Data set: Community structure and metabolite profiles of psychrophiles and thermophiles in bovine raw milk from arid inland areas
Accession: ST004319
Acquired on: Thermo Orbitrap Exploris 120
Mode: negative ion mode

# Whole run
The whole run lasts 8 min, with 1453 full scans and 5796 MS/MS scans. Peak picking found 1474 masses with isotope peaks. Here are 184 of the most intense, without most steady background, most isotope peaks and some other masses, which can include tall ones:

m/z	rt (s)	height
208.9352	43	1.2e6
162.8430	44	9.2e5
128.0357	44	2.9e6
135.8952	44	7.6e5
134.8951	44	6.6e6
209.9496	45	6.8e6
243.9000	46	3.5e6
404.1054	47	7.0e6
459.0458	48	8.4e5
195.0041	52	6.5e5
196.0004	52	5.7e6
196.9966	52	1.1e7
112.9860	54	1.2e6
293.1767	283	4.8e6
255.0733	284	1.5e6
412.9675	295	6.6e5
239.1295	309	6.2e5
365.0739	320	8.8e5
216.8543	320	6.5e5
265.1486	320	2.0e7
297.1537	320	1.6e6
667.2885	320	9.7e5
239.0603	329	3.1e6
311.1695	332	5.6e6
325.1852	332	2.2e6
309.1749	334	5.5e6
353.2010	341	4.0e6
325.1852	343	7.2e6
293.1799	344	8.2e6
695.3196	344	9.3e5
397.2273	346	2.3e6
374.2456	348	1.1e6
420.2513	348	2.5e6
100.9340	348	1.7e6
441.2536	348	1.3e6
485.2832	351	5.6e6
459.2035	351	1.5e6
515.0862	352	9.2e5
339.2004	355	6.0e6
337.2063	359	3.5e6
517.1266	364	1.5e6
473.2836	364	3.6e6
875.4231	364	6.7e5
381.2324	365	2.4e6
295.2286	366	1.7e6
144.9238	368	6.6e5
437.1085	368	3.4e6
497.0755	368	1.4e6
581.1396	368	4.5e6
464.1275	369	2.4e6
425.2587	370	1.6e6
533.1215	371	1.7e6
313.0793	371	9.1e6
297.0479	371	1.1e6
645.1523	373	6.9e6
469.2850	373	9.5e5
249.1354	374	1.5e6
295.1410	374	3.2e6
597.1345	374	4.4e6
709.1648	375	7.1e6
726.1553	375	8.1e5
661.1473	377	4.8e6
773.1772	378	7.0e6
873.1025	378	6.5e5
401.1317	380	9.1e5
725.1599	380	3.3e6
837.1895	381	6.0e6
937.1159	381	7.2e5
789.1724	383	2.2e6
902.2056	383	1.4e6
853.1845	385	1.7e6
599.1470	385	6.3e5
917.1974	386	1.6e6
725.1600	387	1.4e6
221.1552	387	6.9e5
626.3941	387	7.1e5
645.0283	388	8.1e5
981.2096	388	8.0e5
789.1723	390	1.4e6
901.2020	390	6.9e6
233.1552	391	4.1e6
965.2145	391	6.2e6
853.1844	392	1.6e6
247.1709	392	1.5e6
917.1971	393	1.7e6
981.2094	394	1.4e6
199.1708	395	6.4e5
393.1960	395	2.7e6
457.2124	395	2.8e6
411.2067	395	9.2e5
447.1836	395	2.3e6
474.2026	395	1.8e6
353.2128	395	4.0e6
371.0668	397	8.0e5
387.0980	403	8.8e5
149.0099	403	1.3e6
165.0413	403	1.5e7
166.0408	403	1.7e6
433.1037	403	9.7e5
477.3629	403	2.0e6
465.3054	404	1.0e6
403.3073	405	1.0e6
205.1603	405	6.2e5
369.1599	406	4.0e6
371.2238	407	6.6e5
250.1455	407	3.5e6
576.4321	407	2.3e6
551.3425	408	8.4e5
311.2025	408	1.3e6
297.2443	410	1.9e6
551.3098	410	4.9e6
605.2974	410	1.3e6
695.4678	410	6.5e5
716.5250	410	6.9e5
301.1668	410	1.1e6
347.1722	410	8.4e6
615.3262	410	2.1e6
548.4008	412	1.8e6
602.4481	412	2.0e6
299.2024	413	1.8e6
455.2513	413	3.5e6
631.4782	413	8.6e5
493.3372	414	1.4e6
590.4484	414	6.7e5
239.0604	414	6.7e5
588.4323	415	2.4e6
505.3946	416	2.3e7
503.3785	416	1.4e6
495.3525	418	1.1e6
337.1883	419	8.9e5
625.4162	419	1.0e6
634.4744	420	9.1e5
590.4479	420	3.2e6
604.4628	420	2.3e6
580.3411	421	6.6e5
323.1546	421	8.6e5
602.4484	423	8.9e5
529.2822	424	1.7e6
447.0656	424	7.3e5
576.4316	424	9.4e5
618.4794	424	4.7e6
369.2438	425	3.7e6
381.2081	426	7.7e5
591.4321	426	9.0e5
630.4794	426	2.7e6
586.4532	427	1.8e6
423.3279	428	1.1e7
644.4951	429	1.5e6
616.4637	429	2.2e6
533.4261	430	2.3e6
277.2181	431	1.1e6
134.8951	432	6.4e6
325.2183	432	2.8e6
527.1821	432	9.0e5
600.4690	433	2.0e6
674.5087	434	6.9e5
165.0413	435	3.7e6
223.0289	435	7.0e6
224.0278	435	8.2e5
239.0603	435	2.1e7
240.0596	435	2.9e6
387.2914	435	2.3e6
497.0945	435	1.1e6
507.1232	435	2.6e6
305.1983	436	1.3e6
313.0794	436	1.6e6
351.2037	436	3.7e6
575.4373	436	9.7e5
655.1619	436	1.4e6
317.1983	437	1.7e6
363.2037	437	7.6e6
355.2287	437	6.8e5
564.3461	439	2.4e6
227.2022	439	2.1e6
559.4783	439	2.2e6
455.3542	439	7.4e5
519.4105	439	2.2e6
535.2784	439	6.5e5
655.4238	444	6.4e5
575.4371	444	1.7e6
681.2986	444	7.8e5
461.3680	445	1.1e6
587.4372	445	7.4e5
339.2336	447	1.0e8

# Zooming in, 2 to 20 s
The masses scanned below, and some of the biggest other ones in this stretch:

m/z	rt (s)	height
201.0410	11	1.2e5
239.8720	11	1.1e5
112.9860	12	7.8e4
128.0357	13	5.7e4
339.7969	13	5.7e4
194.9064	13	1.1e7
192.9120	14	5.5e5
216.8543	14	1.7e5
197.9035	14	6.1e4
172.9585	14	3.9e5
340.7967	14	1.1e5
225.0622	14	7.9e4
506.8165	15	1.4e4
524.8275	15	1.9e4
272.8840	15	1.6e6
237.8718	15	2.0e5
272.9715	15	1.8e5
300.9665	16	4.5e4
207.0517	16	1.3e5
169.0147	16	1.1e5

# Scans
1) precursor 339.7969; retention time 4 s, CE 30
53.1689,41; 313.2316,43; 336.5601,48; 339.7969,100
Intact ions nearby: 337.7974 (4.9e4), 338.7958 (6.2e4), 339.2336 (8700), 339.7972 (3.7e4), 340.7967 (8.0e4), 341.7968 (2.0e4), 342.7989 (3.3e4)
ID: Reads as inorganic or metal-containing ion. This scan alone may not settle the call. (p = 0.78)

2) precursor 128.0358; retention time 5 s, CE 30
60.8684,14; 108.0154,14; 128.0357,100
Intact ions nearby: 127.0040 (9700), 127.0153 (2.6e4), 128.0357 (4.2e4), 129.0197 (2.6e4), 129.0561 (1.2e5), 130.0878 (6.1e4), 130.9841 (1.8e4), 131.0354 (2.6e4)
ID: The ion is C5H6NO3-. This scan alone may not settle the call.

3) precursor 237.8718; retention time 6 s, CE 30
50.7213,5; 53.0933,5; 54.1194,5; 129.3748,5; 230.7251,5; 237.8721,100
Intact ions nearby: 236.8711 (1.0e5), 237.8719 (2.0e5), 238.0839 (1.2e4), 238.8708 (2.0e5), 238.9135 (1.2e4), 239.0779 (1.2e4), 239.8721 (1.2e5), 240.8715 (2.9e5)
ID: Reads as inorganic or metal-containing ion. This scan alone may not settle the call. (p = 0.78)

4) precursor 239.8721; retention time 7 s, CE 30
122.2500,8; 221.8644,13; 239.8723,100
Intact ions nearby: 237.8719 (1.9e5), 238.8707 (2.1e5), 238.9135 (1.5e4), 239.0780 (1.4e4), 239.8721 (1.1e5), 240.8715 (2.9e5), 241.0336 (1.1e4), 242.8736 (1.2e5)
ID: Reads as inorganic or metal-containing ion. This scan alone may not settle the call. (p = 0.78)

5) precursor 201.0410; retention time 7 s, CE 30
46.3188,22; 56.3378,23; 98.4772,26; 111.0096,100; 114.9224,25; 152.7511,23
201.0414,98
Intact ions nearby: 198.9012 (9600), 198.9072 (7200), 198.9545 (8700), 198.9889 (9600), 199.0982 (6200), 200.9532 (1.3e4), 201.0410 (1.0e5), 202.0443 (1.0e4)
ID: The ion is C8H9O6-. This scan alone may not settle the call.

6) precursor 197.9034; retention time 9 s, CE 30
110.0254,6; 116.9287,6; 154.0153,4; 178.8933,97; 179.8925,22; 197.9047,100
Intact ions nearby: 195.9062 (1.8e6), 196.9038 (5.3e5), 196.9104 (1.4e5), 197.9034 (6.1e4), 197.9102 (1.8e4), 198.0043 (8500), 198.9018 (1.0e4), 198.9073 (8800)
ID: Reads as inorganic or metal-containing ion. (p = 0.80)

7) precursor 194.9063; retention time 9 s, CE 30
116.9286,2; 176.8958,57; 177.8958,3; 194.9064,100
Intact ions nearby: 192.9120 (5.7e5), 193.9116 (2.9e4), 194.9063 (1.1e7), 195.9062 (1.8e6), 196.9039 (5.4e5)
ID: Reads as inorganic or metal-containing ion. (p = 0.80)

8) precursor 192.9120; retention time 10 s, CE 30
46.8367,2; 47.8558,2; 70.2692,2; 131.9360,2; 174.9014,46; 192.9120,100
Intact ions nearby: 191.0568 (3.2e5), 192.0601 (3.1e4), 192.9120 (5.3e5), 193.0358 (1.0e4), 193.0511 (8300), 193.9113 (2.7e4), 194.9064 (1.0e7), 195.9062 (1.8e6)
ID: Reads as inorganic or metal-containing ion. This scan alone may not settle the call. (p = 0.78)

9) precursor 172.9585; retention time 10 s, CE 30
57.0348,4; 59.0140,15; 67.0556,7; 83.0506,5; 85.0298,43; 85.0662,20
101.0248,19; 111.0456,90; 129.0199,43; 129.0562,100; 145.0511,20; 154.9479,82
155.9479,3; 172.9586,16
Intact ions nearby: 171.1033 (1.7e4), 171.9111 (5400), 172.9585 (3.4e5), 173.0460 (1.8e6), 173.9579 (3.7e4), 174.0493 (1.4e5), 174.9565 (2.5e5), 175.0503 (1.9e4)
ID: Mass differences fit H2O to 154.9479. The spectrum may be mixed.

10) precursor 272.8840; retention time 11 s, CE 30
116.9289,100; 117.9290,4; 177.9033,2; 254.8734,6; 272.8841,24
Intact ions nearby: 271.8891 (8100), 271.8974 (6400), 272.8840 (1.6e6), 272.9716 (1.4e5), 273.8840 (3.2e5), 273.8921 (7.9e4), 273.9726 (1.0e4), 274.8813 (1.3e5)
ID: Reads as inorganic or metal-containing ion. (p = 0.80)

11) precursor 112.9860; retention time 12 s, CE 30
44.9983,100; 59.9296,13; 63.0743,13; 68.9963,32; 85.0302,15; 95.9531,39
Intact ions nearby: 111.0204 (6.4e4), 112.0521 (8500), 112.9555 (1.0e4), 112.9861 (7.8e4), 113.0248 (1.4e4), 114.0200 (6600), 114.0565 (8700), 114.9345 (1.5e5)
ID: The ion is C2F3O2-. Some main peaks are unassigned, so the spectrum may be mixed.

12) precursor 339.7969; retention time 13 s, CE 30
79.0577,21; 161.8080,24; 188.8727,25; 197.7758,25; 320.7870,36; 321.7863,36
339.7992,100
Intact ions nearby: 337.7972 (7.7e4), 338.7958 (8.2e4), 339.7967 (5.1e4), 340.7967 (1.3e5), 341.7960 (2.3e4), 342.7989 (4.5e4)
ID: Reads as inorganic or metal-containing ion. (p = 0.65)

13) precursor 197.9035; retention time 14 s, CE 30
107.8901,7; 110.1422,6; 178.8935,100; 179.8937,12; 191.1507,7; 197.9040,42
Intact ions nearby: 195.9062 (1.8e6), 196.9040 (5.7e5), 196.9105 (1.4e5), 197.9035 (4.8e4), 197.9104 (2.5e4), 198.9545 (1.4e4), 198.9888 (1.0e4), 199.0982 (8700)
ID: Reads as inorganic or metal-containing ion. (p = 0.65)

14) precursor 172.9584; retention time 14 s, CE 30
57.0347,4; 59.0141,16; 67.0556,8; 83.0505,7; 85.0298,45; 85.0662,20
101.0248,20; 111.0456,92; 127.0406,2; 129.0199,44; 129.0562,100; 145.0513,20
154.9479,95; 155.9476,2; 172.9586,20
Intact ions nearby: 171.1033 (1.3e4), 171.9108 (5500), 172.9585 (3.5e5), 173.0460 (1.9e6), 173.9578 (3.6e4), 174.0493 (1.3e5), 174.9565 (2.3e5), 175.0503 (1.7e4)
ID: Mass differences fit H2O to 154.9479. The spectrum may be mixed.

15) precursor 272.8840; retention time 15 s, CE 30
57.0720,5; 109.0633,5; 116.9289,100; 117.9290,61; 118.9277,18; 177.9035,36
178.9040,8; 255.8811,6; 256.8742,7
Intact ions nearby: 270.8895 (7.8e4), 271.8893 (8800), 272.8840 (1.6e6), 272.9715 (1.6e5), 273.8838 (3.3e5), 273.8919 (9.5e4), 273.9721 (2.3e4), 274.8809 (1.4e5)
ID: Reads as inorganic or metal-containing ion. (p = 0.80)

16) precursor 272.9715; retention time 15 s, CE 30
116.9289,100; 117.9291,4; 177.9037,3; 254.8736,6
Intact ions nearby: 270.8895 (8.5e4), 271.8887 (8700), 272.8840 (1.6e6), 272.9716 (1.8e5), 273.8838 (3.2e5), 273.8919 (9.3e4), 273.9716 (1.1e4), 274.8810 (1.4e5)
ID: Reads as inorganic or metal-containing ion. (p = 0.80) The spectrum may be mixed.

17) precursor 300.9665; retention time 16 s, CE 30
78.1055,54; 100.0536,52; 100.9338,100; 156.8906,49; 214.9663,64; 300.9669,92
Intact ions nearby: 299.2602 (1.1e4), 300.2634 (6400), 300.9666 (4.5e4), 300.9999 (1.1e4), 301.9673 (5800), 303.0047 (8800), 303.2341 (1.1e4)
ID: Reads as inorganic or metal-containing ion. (p = 0.65)

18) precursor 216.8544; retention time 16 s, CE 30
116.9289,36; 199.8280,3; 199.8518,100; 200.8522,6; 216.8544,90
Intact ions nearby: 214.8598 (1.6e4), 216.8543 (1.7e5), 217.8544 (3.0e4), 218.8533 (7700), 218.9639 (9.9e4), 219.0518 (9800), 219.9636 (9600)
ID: Reads as inorganic or metal-containing ion. (p = 0.80)

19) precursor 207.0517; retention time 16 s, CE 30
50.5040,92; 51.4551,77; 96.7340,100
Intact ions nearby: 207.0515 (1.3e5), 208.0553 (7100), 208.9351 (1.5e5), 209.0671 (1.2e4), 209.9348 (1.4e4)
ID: The ion is C7H11O7-. This scan alone may not settle the call. Some main peaks are unassigned, so the spectrum may be mixed.

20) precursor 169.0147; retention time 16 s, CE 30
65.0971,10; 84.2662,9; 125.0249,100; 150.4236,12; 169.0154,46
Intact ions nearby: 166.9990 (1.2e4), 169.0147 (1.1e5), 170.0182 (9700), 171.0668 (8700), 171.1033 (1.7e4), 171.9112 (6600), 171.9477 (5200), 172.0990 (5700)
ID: C7H5O5-; most likely C7H6O5 as [M-H]-. No structure assigned. This scan alone may not settle the call. (p = 0.92).
Peak formulas, by exact mass:
- m/z 125.0249 C6H5O3- (CO2 lost)
- m/z 169.0154 C7H5O5- (precursor)

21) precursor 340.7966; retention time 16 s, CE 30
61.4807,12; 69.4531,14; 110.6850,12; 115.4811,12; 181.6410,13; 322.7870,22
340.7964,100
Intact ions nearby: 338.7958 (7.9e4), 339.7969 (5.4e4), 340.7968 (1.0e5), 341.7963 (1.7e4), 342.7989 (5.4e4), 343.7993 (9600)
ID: Reads as inorganic or metal-containing ion. This scan alone may not settle the call. (p = 0.78)

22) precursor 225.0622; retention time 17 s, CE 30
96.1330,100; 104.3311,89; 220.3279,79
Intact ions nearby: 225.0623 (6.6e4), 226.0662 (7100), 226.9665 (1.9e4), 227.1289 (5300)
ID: The ion is C7H13O8-. This scan alone may not settle the call. Some main peaks are unassigned, so the spectrum may be mixed.

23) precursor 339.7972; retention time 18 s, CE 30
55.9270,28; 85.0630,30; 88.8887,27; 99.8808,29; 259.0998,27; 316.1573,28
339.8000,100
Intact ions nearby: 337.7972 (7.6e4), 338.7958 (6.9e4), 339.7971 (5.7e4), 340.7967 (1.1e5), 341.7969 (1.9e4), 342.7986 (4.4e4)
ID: Reads as inorganic or metal-containing ion. This scan alone may not settle the call. (p = 0.78)

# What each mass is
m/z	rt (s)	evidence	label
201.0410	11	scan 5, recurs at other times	probably C8H9O6- (perhaps background, or a peak's tail)
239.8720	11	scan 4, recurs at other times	probably an inorganic or metal-containing ion (perhaps background, or a peak's tail)
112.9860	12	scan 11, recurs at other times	probably C2F3O2- (the spectrum may be mixed) (perhaps background, or a peak's tail)
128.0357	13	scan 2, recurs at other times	probably C5H6NO3- (perhaps background, or a peak's tail)
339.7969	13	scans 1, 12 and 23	probably an inorganic or metal-containing ion
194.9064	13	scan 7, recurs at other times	probably an inorganic or metal-containing ion (perhaps background, or a peak's tail)
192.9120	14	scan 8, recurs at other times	probably an inorganic or metal-containing ion (perhaps background, or a peak's tail)
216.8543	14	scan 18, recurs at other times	probably an inorganic or metal-containing ion (perhaps background, or a peak's tail)
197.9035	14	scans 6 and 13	probably an inorganic or metal-containing ion
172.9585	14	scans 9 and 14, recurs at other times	unknown (perhaps background, or a peak's tail)
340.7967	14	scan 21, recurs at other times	probably an inorganic or metal-containing ion (perhaps background, or a peak's tail)
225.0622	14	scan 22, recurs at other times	probably C7H13O8- (the spectrum may be mixed) (perhaps background, or a peak's tail)
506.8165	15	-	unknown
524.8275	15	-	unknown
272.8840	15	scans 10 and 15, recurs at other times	probably an inorganic or metal-containing ion (perhaps background, or a peak's tail)
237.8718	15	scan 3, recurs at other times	probably an inorganic or metal-containing ion (perhaps background, or a peak's tail)
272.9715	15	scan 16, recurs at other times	probably an inorganic or metal-containing ion (perhaps background, or a peak's tail)
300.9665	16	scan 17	probably an inorganic or metal-containing ion
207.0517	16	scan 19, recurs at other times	probably C7H11O7- (the spectrum may be mixed) (perhaps background, or a peak's tail)
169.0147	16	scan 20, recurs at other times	probably C7H6O5 [M-H]- (perhaps background, or a peak's tail)